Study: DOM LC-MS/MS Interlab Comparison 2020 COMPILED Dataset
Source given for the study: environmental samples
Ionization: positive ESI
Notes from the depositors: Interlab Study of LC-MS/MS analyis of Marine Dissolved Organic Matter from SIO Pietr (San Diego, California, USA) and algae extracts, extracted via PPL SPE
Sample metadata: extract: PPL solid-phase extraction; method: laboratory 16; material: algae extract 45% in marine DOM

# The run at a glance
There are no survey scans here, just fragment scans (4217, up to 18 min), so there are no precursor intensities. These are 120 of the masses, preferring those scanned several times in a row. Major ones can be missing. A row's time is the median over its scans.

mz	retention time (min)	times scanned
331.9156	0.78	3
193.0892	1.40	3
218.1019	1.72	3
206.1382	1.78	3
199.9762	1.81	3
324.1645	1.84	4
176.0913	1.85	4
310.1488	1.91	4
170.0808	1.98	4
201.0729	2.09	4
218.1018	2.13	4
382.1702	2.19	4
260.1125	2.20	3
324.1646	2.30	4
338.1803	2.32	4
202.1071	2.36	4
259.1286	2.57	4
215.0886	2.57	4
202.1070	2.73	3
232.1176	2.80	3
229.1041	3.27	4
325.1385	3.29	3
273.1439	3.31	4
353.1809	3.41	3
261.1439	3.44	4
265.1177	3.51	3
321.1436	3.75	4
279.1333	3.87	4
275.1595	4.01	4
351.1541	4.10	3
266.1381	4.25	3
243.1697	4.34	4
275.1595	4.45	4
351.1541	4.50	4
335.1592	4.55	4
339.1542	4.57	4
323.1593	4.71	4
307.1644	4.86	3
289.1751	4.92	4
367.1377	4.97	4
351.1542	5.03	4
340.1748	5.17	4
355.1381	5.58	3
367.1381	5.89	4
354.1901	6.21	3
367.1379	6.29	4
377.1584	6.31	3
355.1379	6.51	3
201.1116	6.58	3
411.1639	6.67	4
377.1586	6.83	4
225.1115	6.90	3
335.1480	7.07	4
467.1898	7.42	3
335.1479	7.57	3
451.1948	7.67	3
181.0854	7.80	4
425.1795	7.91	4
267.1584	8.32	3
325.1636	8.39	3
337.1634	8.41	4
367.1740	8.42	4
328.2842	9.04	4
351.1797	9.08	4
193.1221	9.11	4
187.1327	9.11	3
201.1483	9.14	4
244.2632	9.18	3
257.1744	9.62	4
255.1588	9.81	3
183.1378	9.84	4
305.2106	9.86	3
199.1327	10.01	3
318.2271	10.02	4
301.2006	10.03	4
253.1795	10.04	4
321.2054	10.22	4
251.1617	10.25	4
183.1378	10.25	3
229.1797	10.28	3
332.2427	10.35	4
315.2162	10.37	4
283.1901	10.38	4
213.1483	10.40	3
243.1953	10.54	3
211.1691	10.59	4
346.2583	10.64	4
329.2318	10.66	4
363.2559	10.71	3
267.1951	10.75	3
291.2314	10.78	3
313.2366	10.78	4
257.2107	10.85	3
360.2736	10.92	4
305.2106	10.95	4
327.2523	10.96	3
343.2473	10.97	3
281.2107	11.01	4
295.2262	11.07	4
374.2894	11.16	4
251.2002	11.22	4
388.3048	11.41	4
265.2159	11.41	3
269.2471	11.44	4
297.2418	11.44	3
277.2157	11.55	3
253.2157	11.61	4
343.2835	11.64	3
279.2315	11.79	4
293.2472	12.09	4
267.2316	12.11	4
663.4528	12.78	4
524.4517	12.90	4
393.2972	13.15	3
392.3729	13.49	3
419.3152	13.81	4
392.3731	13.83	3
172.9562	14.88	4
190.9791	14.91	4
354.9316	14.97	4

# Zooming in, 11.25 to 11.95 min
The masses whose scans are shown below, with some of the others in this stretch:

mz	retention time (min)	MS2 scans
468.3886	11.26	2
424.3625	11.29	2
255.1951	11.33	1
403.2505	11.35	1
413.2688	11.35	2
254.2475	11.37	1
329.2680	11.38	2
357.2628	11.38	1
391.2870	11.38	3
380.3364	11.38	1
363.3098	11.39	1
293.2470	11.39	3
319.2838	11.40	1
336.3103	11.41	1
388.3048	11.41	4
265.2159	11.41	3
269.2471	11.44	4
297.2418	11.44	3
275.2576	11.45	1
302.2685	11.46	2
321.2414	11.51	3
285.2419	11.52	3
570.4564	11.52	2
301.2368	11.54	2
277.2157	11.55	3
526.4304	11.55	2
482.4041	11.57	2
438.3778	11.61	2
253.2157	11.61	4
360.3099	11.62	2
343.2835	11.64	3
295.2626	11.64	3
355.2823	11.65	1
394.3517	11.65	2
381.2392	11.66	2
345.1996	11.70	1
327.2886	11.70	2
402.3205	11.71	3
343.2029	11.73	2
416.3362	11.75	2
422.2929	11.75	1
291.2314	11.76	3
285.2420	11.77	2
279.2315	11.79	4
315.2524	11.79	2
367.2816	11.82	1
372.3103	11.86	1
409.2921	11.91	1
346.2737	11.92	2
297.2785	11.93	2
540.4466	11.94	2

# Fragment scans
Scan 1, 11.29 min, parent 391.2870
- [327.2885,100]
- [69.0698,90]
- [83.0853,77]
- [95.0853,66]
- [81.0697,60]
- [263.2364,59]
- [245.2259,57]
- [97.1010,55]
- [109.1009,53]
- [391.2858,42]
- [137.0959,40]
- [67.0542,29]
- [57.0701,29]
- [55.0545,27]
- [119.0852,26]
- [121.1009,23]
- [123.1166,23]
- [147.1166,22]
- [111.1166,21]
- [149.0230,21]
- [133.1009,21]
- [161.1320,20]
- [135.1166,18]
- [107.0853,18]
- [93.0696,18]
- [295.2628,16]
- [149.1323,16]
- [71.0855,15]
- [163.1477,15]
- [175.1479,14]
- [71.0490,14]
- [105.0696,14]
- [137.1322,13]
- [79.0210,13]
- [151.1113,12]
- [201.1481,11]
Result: Tentative formulas, best first: C21H43O4S+ 0.52. Top candidate: [M+H]+ of C21H42O4S. Under C21H43O4S+: peaks explained: 327.2885 C20H39O3+, 295.2628 C19H35O2+, 263.2364 C18H31O+, 245.2259 C18H29+, 201.1481 C11H21O3+, 175.1479 C13H19+, 163.1477 C12H19+, 161.1320 C12H17+, 151.1113 C10H15O+, 149.1323 C11H17+, 147.1166 C11H15+, 137.1322 C10H17+, 137.0959 C9H13O+, 135.1166 C10H15+, 133.1009 C10H13+, 123.1166 C9H15+, 121.1009 C9H13+, 119.0852 C9H11+, 111.1166 C8H15+, 109.1009 C8H13+, 107.0853 C8H11+, 105.0696 C8H9+, 97.1010 C7H13+, 95.0853 C7H11+, 93.0696 C7H9+, 83.0853 C6H11+, 81.0697 C6H9+, 79.0210 C2H7OS+, 71.0855 C5H11+, 71.0490 C4H7O+, 69.0698 C5H9+, 67.0542 C5H7+, 57.0701 C4H9+, 55.0545 C4H7+. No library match.

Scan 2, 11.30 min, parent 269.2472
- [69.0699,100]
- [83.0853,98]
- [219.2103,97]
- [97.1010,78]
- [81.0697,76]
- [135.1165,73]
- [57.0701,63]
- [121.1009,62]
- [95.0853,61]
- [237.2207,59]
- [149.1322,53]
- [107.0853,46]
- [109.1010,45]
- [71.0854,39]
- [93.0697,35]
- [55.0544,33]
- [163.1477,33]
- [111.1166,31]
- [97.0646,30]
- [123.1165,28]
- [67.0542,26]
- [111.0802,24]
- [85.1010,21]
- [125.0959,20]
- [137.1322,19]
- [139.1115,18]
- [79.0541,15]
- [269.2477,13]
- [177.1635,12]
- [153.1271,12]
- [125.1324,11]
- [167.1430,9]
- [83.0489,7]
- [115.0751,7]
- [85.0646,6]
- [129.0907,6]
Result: Composition C17H33O2+; not identified further. Estimated probability 1.00.
Peak assignments: m/z 269.2477 C17H33O2+ precursor | m/z 237.2207 C16H29O+ (CH4O lost) | m/z 219.2103 C16H27+ | m/z 167.1430 C11H19O+ | m/z 153.1271 C10H17O+ | m/z 139.1115 C9H15O+ | m/z 137.1322 C10H17+ | m/z 135.1165 C10H15+ | m/z 129.0907 C7H13O2+ | m/z 125.1324 C9H17+ | m/z 125.0959 C8H13O+ | m/z 123.1165 C9H15+ | m/z 121.1009 C9H13+ | m/z 115.0751 C6H11O2+ | m/z 111.1166 C8H15+ | m/z 111.0802 C7H11O+ | m/z 109.1010 C8H13+ | m/z 107.0853 C8H11+ | m/z 97.1010 C7H13+ | m/z 97.0646 C6H9O+ | m/z 95.0853 C7H11+ | m/z 93.0697 C7H9+ | m/z 85.1010 C6H13+ | m/z 85.0646 C5H9O+ | m/z 83.0853 C6H11+ | m/z 83.0489 C5H7O+ | m/z 81.0697 C6H9+ | m/z 79.0541 C6H7+ | m/z 71.0854 C5H11+ | m/z 69.0699 C5H9+ | m/z 67.0542 C5H7+ | m/z 57.0701 C4H9+ | m/z 55.0544 C4H7+
Chance of each structure for C17H34O3 [M+H-H2O]+: methyl 7-hydroxyhexadecanoate, CCCCCCCCCC(O)CCCCCC(=O)OC (0.07) | methyl 10-hydroxyhexadecanoate, CCCCCCC(O)CCCCCCCCC(=O)OC (0.07) | methyl 8-hydroxyhexadecanoate, CCCCCCCCC(O)CCCCCCC(=O)OC (0.06) | methyl 6-hydroxyhexadecanoate, CCCCCCCCCCC(O)CCCCC(=O)OC (0.05) | methyl 9-hydroxyhexadecanoate, CCCCCCCC(O)CCCCCCCC(=O)OC (0.03) | other (0.72)

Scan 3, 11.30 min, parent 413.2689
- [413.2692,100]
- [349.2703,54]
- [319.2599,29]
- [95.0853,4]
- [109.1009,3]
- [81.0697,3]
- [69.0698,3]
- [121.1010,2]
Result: By mass alone: 109.1009 C8H13+, 95.0853 C7H11+, 81.0697 C6H9+. No confident formula. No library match.

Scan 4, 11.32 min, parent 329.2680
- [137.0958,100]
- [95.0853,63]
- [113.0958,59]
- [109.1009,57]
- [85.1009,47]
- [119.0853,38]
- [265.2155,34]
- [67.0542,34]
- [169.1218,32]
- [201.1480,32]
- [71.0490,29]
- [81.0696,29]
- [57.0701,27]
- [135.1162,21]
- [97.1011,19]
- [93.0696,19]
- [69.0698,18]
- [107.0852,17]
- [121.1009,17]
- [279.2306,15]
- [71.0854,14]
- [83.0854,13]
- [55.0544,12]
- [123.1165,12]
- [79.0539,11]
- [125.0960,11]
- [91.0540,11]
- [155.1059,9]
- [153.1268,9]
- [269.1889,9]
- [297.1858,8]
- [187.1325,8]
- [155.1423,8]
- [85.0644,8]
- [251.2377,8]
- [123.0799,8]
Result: Likely formula C19H36O4 ([M+H]+, ion C19H37O4+). Estimated probability 0.95.
Peak assignments: m/z 279.2306 C18H31O2+ | m/z 265.2155 C17H29O2+ | m/z 201.1480 C11H21O3+ | m/z 187.1325 C10H19O3+ | m/z 169.1218 C10H17O2+ | m/z 155.1423 C10H19O+ | m/z 155.1059 C9H15O2+ | m/z 153.1268 C10H17O+ | m/z 137.0958 C9H13O+ | m/z 135.1162 C10H15+ | m/z 125.0960 C8H13O+ | m/z 123.1165 C9H15+ | m/z 123.0799 C8H11O+ | m/z 121.1009 C9H13+ | m/z 119.0853 C9H11+ | m/z 113.0958 C7H13O+ | m/z 109.1009 C8H13+ | m/z 107.0852 C8H11+ | m/z 97.1011 C7H13+ | m/z 95.0853 C7H11+ | m/z 93.0696 C7H9+ | m/z 91.0540 C7H7+ | m/z 85.1009 C6H13+ | m/z 85.0644 C5H9O+ | m/z 83.0854 C6H11+ | m/z 81.0696 C6H9+ | m/z 79.0539 C6H7+ | m/z 71.0854 C5H11+ | m/z 71.0490 C4H7O+ | m/z 69.0698 C5H9+ | m/z 67.0542 C5H7+ | m/z 57.0701 C4H9+ | m/z 55.0544 C4H7+

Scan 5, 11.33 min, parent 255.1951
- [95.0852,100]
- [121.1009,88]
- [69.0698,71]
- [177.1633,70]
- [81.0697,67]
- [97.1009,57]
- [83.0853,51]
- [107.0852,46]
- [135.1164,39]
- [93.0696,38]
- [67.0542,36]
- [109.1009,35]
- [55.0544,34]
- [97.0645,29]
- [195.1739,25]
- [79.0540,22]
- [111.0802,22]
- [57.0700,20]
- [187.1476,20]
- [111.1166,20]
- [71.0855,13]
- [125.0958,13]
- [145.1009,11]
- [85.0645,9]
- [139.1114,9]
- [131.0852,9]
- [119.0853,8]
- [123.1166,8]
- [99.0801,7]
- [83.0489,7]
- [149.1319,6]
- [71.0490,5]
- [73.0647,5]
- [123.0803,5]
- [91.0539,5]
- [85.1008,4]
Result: Composition C15H27O3+; not identified further. Estimated probability 1.00.
Peak assignments: m/z 195.1739 C13H23O+ (C2H4O2 lost) | m/z 187.1476 C14H19+ | m/z 177.1633 C13H21+ (C2H6O3 lost) | m/z 149.1319 C11H17+ | m/z 139.1114 C9H15O+ | m/z 135.1164 C10H15+ | m/z 131.0852 C10H11+ | m/z 125.0958 C8H13O+ | m/z 123.1166 C9H15+ | m/z 123.0803 C8H11O+ | m/z 121.1009 C9H13+ | m/z 119.0853 C9H11+ | m/z 111.1166 C8H15+ | m/z 111.0802 C7H11O+ | m/z 109.1009 C8H13+ | m/z 107.0852 C8H11+ | m/z 99.0801 C6H11O+ | m/z 97.1009 C7H13+ | m/z 97.0645 C6H9O+ | m/z 95.0852 C7H11+ | m/z 93.0696 C7H9+ | m/z 91.0539 C7H7+ | m/z 85.1008 C6H13+ | m/z 85.0645 C5H9O+ | m/z 83.0853 C6H11+ | m/z 83.0489 C5H7O+ | m/z 81.0697 C6H9+ | m/z 79.0540 C6H7+ | m/z 73.0647 C4H9O+ | m/z 71.0855 C5H11+ | m/z 71.0490 C4H7O+ | m/z 69.0698 C5H9+ | m/z 67.0542 C5H7+ | m/z 57.0700 C4H9+ | m/z 55.0544 C4H7+

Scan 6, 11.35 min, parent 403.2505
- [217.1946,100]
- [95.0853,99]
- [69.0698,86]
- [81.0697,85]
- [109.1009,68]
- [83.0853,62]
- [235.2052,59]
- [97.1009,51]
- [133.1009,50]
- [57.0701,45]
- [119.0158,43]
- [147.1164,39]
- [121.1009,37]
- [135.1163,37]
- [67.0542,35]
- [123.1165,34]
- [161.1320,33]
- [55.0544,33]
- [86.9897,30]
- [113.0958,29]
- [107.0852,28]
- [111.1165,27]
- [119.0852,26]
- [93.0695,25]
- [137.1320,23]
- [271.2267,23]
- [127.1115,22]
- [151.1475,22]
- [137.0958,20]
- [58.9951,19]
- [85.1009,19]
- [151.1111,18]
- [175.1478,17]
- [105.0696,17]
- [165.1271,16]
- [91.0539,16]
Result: By mass alone: 165.1271 C11H17O+, 161.1320 C12H17+, 151.1475 C11H19+, 151.1111 C10H15O+, 147.1164 C11H15+, 137.1320 C10H17+, 137.0958 C9H13O+, 135.1163 C10H15+, 133.1009 C10H13+, 127.1115 C8H15O+, 123.1165 C9H15+, 121.1009 C9H13+, 119.0852 C9H11+, 113.0958 C7H13O+, 111.1165 C8H15+, 109.1009 C8H13+, 107.0852 C8H11+, 105.0696 C8H9+, 97.1009 C7H13+, 95.0853 C7H11+, 93.0695 C7H9+, 91.0539 C7H7+, 85.1009 C6H13+, 83.0853 C6H11+, 81.0697 C6H9+, 69.0698 C5H9+, 67.0542 C5H7+, 57.0701 C4H9+, 55.0544 C4H7+. Possible markers: 91.0539 (benzyl or tropylium). Tentative formulas, best first: C21H39O5S+ 0.45; C24H36ClN2O+ 0.09. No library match.

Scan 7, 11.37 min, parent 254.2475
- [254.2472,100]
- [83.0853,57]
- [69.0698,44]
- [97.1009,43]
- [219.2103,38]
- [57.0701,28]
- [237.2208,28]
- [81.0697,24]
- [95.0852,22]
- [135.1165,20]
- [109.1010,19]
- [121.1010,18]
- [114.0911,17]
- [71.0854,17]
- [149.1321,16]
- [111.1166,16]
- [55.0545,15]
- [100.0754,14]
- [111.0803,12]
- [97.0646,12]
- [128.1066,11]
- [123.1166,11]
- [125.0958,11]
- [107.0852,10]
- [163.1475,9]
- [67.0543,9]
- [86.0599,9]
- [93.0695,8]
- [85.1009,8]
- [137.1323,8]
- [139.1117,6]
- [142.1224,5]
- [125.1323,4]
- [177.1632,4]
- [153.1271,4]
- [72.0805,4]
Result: Likely formula C16H31NO ([M+H]+, ion C16H32NO+). Estimated probability 0.75. Likely class: Fatty Acyls.
Peak assignments: m/z 254.2472 C16H32NO+ precursor | m/z 237.2208 C16H29O+ (NH3 lost) | m/z 219.2103 C16H27+ (H2O + NH3 lost) | m/z 177.1632 C13H21+ | m/z 153.1271 C10H17O+ | m/z 142.1224 C8H16NO+ | m/z 139.1117 C9H15O+ | m/z 137.1323 C10H17+ | m/z 135.1165 C10H15+ | m/z 128.1066 C7H14NO+ | m/z 125.1323 C9H17+ | m/z 125.0958 C8H13O+ | m/z 123.1166 C9H15+ | m/z 121.1010 C9H13+ | m/z 114.0911 C6H12NO+ | m/z 111.1166 C8H15+ | m/z 111.0803 C7H11O+ | m/z 109.1010 C8H13+ | m/z 107.0852 C8H11+ | m/z 100.0754 C5H10NO+ | m/z 97.1009 C7H13+ | m/z 97.0646 C6H9O+ | m/z 95.0852 C7H11+ | m/z 93.0695 C7H9+ | m/z 86.0599 C4H8NO+ | m/z 85.1009 C6H13+ | m/z 83.0853 C6H11+ | m/z 81.0697 C6H9+ | m/z 72.0805 C4H10N+ | m/z 71.0854 C5H11+ | m/z 69.0698 C5H9+ | m/z 67.0543 C5H7+ | m/z 57.0701 C4H9+ | m/z 55.0545 C4H7+

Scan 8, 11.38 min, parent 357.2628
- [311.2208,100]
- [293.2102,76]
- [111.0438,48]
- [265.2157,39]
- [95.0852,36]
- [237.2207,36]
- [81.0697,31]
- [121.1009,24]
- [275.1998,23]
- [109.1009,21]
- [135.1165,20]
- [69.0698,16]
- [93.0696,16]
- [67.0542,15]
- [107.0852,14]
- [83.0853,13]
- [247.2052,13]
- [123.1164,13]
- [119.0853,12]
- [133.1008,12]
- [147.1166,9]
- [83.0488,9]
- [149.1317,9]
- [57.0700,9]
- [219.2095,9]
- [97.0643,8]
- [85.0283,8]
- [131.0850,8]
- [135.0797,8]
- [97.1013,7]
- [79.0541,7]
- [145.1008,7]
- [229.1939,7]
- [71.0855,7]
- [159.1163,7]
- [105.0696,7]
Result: Likely formula C20H36O5 ([M+H]+, ion C20H37O5+). Estimated probability 0.93.
Peak assignments: m/z 311.2208 C18H31O4+ (C2H6O lost) | m/z 293.2102 C18H29O3+ | m/z 275.1998 C18H27O2+ | m/z 265.2157 C17H29O2+ (C3H8O3 lost) | m/z 247.2052 C17H27O+ | m/z 237.2207 C16H29O+ | m/z 229.1939 C17H25+ | m/z 219.2095 C16H27+ | m/z 159.1163 C12H15+ | m/z 149.1317 C11H17+ | m/z 147.1166 C11H15+ | m/z 145.1008 C11H13+ | m/z 135.1165 C10H15+ | m/z 135.0797 C9H11O+ | m/z 133.1008 C10H13+ | m/z 131.0850 C10H11+ | m/z 123.1164 C9H15+ | m/z 121.1009 C9H13+ | m/z 119.0853 C9H11+ | m/z 111.0438 C6H7O2+ | m/z 109.1009 C8H13+ | m/z 107.0852 C8H11+ | m/z 105.0696 C8H9+ | m/z 97.1013 C7H13+ | m/z 97.0643 C6H9O+ | m/z 95.0852 C7H11+ | m/z 93.0696 C7H9+ | m/z 85.0283 C4H5O2+ | m/z 83.0853 C6H11+ | m/z 83.0488 C5H7O+ | m/z 81.0697 C6H9+ | m/z 79.0541 C6H7+ | m/z 71.0855 C5H11+ | m/z 69.0698 C5H9+ | m/z 67.0542 C5H7+ | m/z 57.0700 C4H9+

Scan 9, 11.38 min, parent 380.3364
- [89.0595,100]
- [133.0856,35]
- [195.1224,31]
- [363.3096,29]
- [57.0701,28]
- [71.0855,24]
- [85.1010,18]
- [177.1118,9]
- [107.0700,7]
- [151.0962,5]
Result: [M+NH4]+ of C20H42O5; a weak lead is 3,6,9,12-Tetraoxatetracosan-1-ol, CCCCCCCCCCCCOCCOCCOCCOCCO or something close to it. Estimated probability 0.69. Likely class: Organooxygen compounds.
Peak assignments: m/z 363.3096 C20H43O5+ (NH3 lost) | m/z 195.1224 C8H19O5+ | m/z 151.0962 C6H15O4+ | m/z 107.0700 C4H11O3+ | m/z 85.1010 C6H13+ | m/z 71.0855 C5H11+ | m/z 57.0701 C4H9+

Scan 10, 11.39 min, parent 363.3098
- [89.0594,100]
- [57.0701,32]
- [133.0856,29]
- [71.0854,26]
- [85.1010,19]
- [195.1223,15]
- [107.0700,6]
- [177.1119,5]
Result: Appears at about the same time as scan 9, and together they fit one molecule, C20H42O5, as [M+NH4]+ there and [M+H]+ here. Neutral formula C20H42O5 ([M+H]+); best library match 3,6,9,12-Tetraoxatetracosan-1-ol, SMILES CCCCCCCCCCCCOCCOCCOCCOCCO. Chain isomers are possible.
Peak assignments: m/z 195.1223 C8H19O5+ | m/z 107.0700 C4H11O3+ | m/z 85.1010 C6H13+ | m/z 71.0854 C5H11+ | m/z 57.0701 C4H9+

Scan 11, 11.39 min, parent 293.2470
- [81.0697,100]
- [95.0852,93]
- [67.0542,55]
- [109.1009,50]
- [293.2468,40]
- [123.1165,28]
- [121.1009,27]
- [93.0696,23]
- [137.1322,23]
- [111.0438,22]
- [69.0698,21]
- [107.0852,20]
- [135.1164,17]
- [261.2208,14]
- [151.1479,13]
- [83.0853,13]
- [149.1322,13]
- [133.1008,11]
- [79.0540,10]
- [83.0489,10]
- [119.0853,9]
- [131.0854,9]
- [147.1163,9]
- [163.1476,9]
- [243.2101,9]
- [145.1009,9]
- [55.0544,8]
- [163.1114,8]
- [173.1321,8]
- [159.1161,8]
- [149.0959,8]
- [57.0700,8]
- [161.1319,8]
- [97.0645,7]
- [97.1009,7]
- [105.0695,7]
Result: Elutes with scan 4, and together they fit one molecule, C19H36O4, as [M+H]+ there and [M+H-2H2O]+ here. That would make the ion C19H33O2+.
Peak assignments: m/z 293.2468 C19H33O2+ precursor | m/z 261.2208 C18H29O+ (CH4O lost) | m/z 243.2101 C18H27+ | m/z 163.1476 C12H19+ | m/z 163.1114 C11H15O+ | m/z 161.1319 C12H17+ | m/z 159.1161 C12H15+ | m/z 151.1479 C11H19+ | m/z 149.1322 C11H17+ | m/z 149.0959 C10H13O+ | m/z 147.1163 C11H15+ | m/z 145.1009 C11H13+ | m/z 137.1322 C10H17+ | m/z 135.1164 C10H15+ | m/z 133.1008 C10H13+ | m/z 131.0854 C10H11+ | m/z 123.1165 C9H15+ | m/z 121.1009 C9H13+ | m/z 119.0853 C9H11+ | m/z 111.0438 C6H7O2+ | m/z 109.1009 C8H13+ | m/z 107.0852 C8H11+ | m/z 105.0695 C8H9+ | m/z 97.1009 C7H13+ | m/z 97.0645 C6H9O+ | m/z 95.0852 C7H11+ | m/z 93.0696 C7H9+ | m/z 83.0853 C6H11+ | m/z 83.0489 C5H7O+ | m/z 81.0697 C6H9+ | m/z 79.0540 C6H7+ | m/z 69.0698 C5H9+ | m/z 67.0542 C5H7+ | m/z 57.0700 C4H9+ | m/z 55.0544 C4H7+

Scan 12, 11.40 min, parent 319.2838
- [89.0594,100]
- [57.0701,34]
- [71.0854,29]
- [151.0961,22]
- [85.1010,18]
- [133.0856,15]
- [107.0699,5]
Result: Neutral formula C18H38O4 ([M+H]+); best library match Triethylene Glycol Monododecyl Ether, SMILES CCCCCCCCCCCCOCCOCCOCCO. Chain isomers are possible.
Peak assignments: m/z 151.0961 C6H15O4+ | m/z 107.0699 C4H11O3+ | m/z 85.1010 C6H13+ | m/z 71.0854 C5H11+ | m/z 57.0701 C4H9+

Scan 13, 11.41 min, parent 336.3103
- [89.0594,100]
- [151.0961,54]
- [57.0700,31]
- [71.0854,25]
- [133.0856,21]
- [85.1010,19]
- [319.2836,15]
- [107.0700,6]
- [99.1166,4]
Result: Appears at about the same time as scan 12, and the two masses fit one molecule, C18H38O4, as [M+H]+ there and [M+NH4]+ here. [M+NH4]+ of C18H38O4; a weak lead is Triethylene Glycol Monododecyl Ether, CCCCCCCCCCCCOCCOCCOCCO or something close to it. Estimated probability 0.68.
Peak assignments: m/z 319.2836 C18H39O4+ (NH3 lost) | m/z 151.0961 C6H15O4+ | m/z 107.0700 C4H11O3+ | m/z 99.1166 C7H15+ | m/z 85.1010 C6H13+ | m/z 71.0854 C5H11+ | m/z 57.0700 C4H9+

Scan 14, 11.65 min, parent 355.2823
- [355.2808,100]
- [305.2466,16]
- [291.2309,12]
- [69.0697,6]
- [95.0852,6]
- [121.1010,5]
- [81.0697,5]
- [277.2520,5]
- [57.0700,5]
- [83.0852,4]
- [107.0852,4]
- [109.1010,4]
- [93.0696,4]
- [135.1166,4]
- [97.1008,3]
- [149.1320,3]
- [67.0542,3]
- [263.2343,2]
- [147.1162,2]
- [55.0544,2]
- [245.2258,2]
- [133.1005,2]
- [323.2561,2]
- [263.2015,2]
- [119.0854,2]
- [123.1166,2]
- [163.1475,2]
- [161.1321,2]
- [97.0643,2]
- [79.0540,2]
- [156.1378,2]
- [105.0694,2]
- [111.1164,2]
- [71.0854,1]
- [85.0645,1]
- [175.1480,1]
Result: Mass differences fit CH4O to 323.2561. By mass alone: 163.1475 C12H19+, 149.1320 C11H17+, 147.1162 C11H15+, 135.1166 C10H15+, 133.1005 C10H13+, 123.1166 C9H15+, 121.1010 C9H13+, 119.0854 C9H11+, 111.1164 C8H15+, 109.1010 C8H13+, 107.0852 C8H11+, 105.0694 C8H9+, 97.1008 C7H13+, 97.0643 C6H9O+, 95.0852 C7H11+, 93.0696 C7H9+, 85.0645 C5H9O+, 83.0852 C6H11+, 81.0697 C6H9+, 79.0540 C6H7+, 71.0854 C5H11+, 69.0697 C5H9+, 67.0542 C5H7+, 57.0700 C4H9+, 55.0544 C4H7+. No confident formula. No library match.

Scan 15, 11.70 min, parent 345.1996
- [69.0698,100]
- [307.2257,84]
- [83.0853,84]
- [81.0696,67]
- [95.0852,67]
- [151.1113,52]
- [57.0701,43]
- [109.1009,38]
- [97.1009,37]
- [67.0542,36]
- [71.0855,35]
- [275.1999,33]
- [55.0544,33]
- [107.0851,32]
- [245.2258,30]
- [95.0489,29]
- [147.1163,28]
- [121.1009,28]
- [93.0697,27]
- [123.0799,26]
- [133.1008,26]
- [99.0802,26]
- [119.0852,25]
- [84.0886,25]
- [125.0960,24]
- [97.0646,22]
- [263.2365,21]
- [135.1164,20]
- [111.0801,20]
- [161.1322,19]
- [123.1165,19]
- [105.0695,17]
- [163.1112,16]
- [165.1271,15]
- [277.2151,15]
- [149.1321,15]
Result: By mass alone: 165.1271 C11H17O+, 163.1112 C11H15O+, 161.1322 C12H17+, 151.1113 C10H15O+, 149.1321 C11H17+, 147.1163 C11H15+, 135.1164 C10H15+, 133.1008 C10H13+, 125.0960 C8H13O+, 123.1165 C9H15+, 123.0799 C8H11O+, 121.1009 C9H13+, 119.0852 C9H11+, 111.0801 C7H11O+, 109.1009 C8H13+, 107.0851 C8H11+, 105.0695 C8H9+, 99.0802 C6H11O+, 97.1009 C7H13+, 97.0646 C6H9O+, 95.0852 C7H11+, 95.0489 C6H7O+, 93.0697 C7H9+, 83.0853 C6H11+, 81.0696 C6H9+, 71.0855 C5H11+, 69.0698 C5H9+, 67.0542 C5H7+, 57.0701 C4H9+, 55.0544 C4H7+. No confident formula. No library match.

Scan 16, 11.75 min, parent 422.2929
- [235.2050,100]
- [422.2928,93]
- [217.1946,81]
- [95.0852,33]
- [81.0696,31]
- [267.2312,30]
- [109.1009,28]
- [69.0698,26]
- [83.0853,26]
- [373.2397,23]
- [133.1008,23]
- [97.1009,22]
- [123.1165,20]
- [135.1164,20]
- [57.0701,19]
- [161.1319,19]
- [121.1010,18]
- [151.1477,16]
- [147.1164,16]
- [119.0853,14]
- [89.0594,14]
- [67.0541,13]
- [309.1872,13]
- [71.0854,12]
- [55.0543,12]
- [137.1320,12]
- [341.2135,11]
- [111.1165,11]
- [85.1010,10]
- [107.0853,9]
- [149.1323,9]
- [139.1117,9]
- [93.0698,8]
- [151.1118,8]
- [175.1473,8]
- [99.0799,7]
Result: Likely formula C21H40O5S ([M+NH4]+, ion C21H44NO5S+). Estimated probability 0.85.
Peak assignments: m/z 422.2928 C21H44NO5S+ precursor | m/z 373.2397 C20H37O4S+ | m/z 341.2135 C19H33O3S+ | m/z 309.1872 C18H29O2S+ | m/z 267.2312 C17H31O2+ | m/z 217.1946 C16H25+ | m/z 175.1473 C13H19+ | m/z 161.1319 C12H17+ | m/z 151.1477 C11H19+ | m/z 151.1118 C10H15O+ | m/z 149.1323 C11H17+ | m/z 147.1164 C11H15+ | m/z 139.1117 C9H15O+ | m/z 137.1320 C10H17+ | m/z 135.1164 C10H15+ | m/z 133.1008 C10H13+ | m/z 123.1165 C9H15+ | m/z 121.1010 C9H13+ | m/z 119.0853 C9H11+ | m/z 111.1165 C8H15+ | m/z 109.1009 C8H13+ | m/z 107.0853 C8H11+ | m/z 99.0799 C6H11O+ | m/z 97.1009 C7H13+ | m/z 95.0852 C7H11+ | m/z 93.0698 C7H9+ | m/z 85.1010 C6H13+ | m/z 83.0853 C6H11+ | m/z 81.0696 C6H9+ | m/z 71.0854 C5H11+ | m/z 69.0698 C5H9+ | m/z 67.0541 C5H7+ | m/z 57.0701 C4H9+ | m/z 55.0543 C4H7+

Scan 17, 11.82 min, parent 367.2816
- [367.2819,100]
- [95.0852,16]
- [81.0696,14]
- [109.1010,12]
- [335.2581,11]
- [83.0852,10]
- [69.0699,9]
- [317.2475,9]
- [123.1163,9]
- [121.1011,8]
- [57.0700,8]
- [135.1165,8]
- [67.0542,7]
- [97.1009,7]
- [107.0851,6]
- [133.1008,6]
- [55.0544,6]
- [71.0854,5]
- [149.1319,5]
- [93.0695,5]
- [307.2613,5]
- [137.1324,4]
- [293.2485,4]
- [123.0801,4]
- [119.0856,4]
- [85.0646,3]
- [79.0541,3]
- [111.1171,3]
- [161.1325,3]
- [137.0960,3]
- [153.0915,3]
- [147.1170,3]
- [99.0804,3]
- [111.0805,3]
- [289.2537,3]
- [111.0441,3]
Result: Mass differences fit C2H4O2 to 307.2613. By mass alone: 161.1325 C12H17+, 149.1319 C11H17+, 147.1170 C11H15+, 137.1324 C10H17+, 137.0960 C9H13O+, 135.1165 C10H15+, 133.1008 C10H13+, 123.1163 C9H15+, 123.0801 C8H11O+, 121.1011 C9H13+, 119.0856 C9H11+, 111.1171 C8H15+, 111.0805 C7H11O+, 111.0441 C6H7O2+, 109.1010 C8H13+, 107.0851 C8H11+, 99.0804 C6H11O+, 97.1009 C7H13+, 95.0852 C7H11+, 93.0695 C7H9+, 85.0646 C5H9O+, 83.0852 C6H11+, 81.0696 C6H9+, 79.0541 C6H7+, 71.0854 C5H11+, 69.0699 C5H9+, 67.0542 C5H7+, 57.0700 C4H9+, 55.0544 C4H7+. Tentative formulas, best first: C20H40NaO4+ 0.08. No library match.

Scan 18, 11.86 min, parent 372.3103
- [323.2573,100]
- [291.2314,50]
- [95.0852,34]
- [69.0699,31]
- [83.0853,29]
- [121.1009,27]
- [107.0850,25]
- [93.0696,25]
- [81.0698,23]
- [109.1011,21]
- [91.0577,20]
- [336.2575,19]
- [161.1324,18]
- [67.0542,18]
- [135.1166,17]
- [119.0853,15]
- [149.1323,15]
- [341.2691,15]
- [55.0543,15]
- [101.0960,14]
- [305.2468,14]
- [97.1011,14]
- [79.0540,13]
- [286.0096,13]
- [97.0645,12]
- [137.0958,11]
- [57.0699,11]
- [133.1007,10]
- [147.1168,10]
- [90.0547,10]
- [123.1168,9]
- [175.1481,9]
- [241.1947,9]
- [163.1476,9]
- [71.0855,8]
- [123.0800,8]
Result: Likely formula C21H38O4 ([M+NH4]+, ion C21H42NO4+). Estimated probability 0.79.
Peak assignments: m/z 323.2573 C20H35O3+ | m/z 305.2468 C20H33O2+ | m/z 291.2314 C19H31O2+ | m/z 241.1947 C18H25+ | m/z 175.1481 C13H19+ | m/z 163.1476 C12H19+ | m/z 161.1324 C12H17+ | m/z 149.1323 C11H17+ | m/z 147.1168 C11H15+ | m/z 137.0958 C9H13O+ | m/z 135.1166 C10H15+ | m/z 133.1007 C10H13+ | m/z 123.1168 C9H15+ | m/z 123.0800 C8H11O+ | m/z 121.1009 C9H13+ | m/z 119.0853 C9H11+ | m/z 109.1011 C8H13+ | m/z 107.0850 C8H11+ | m/z 101.0960 C6H13O+ | m/z 97.1011 C7H13+ | m/z 97.0645 C6H9O+ | m/z 95.0852 C7H11+ | m/z 93.0696 C7H9+ | m/z 83.0853 C6H11+ | m/z 81.0698 C6H9+ | m/z 79.0540 C6H7+ | m/z 71.0855 C5H11+ | m/z 69.0699 C5H9+ | m/z 67.0542 C5H7+ | m/z 57.0699 C4H9+ | m/z 55.0543 C4H7+

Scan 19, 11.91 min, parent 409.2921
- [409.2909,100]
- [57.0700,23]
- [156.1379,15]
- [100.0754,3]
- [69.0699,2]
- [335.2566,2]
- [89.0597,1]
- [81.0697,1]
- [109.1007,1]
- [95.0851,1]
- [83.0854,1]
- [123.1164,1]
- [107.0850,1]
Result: Tentative composition C22H42NaO5+. A better scan would help confirm this. Estimated probability 0.86.
Peak assignments: m/z 409.2909 C22H42NaO5+ precursor | m/z 335.2566 C21H35O3+ | m/z 123.1164 C9H15+ | m/z 109.1007 C8H13+ | m/z 107.0850 C8H11+ | m/z 95.0851 C7H11+ | m/z 83.0854 C6H11+ | m/z 81.0697 C6H9+ | m/z 69.0699 C5H9+ | m/z 57.0700 C4H9+

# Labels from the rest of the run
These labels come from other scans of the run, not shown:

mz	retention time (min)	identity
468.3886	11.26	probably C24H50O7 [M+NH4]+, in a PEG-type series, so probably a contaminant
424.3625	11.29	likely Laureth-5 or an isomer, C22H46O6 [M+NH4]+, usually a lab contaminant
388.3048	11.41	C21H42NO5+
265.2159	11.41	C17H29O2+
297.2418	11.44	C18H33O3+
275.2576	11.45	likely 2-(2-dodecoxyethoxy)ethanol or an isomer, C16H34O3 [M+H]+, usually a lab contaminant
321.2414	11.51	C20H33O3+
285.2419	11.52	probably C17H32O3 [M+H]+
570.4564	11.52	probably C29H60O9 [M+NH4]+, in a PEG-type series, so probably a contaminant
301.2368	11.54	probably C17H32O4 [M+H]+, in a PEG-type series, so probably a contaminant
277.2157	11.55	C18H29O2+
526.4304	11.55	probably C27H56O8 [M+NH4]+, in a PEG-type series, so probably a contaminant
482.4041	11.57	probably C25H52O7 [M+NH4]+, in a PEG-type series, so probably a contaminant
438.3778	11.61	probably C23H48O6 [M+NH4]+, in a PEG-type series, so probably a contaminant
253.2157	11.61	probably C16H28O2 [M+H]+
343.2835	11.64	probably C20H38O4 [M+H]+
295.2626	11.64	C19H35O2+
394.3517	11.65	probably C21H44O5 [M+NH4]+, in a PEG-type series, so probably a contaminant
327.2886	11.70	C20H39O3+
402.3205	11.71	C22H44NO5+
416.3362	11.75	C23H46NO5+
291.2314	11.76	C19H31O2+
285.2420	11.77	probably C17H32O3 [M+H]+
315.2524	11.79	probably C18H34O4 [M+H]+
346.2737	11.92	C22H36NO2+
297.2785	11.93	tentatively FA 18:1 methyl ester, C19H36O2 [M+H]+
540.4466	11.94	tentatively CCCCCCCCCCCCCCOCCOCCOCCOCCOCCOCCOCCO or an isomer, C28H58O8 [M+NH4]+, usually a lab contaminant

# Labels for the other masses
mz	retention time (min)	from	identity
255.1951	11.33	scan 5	C15H27O3+
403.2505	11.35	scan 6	unassigned
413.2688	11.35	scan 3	unassigned
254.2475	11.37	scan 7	probably C16H31NO [M+H]+
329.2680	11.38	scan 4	probably C19H36O4 [M+H]+
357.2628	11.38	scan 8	probably C20H36O5 [M+H]+
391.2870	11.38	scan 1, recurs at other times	unassigned (perhaps background, or a peak's tail)
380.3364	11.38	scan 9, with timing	probably [M+NH4]+ of the molecule that gives 363.3098 (putatively 3,6,9,12-Tetraoxatetracosan-1-ol or an isomer), usually a lab contaminant
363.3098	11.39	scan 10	putatively 3,6,9,12-Tetraoxatetracosan-1-ol or an isomer, C20H42O5 [M+H]+, usually a lab contaminant
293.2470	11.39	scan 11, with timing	probably [M+H-2H2O]+ of the molecule that gives 329.2680 (C19H36O4)
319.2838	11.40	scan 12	putatively Triethylene Glycol Monododecyl Ether or an isomer, C18H38O4 [M+H]+, usually a lab contaminant
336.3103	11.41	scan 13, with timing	probably [M+NH4]+ of the molecule that gives 319.2838 (putatively Triethylene Glycol Monododecyl Ether or an isomer), usually a lab contaminant
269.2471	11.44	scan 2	C17H33O2+
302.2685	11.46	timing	probably [M+NH4]+ of the molecule that gives 285.2419 (C17H32O3)
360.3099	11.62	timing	probably [M+NH4]+ of the molecule that gives 343.2835 (C20H38O4)
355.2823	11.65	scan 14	unassigned
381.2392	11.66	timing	probably [M+K]+ of the molecule that gives 343.2835 (C20H38O4)
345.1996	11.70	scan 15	unassigned
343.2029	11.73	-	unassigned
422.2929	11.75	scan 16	probably C21H40O5S [M+NH4]+
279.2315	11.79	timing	probably [M+H-2H2O]+ of the molecule that gives 315.2524 (C18H34O4)
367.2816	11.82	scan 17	unassigned
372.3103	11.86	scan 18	probably C21H38O4 [M+NH4]+
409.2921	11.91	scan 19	tentatively C22H42NaO5+

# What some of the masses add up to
- At 11.38 min, 2 masses probably come from one molecule, C19H36O4: 329.2680 [M+H]+ and 293.2470 [M+H-2H2O]+.
- At 11.39 min, 2 masses probably come from one molecule, putatively 3,6,9,12-Tetraoxatetracosan-1-ol or an isomer (C20H42O5), usually a lab contaminant: 363.3098 [M+H]+ and 380.3364 [M+NH4]+.
- At 11.40 min, 2 masses probably come from one molecule, putatively Triethylene Glycol Monododecyl Ether or an isomer (C18H38O4), usually a lab contaminant: 319.2838 [M+H]+ and 336.3103 [M+NH4]+.
- At 11.52 min, 2 masses probably come from one molecule, C17H32O3: 285.2419 [M+H]+ and 302.2685 [M+NH4]+.
- At 11.64 min, 3 masses probably come from one molecule, C20H38O4: 343.2835 [M+H]+, 360.3099 [M+NH4]+ and 381.2392 [M+K]+.
- At 11.79 min, 2 masses probably come from one molecule, C18H34O4: 315.2524 [M+H]+ and 279.2315 [M+H-2H2O]+.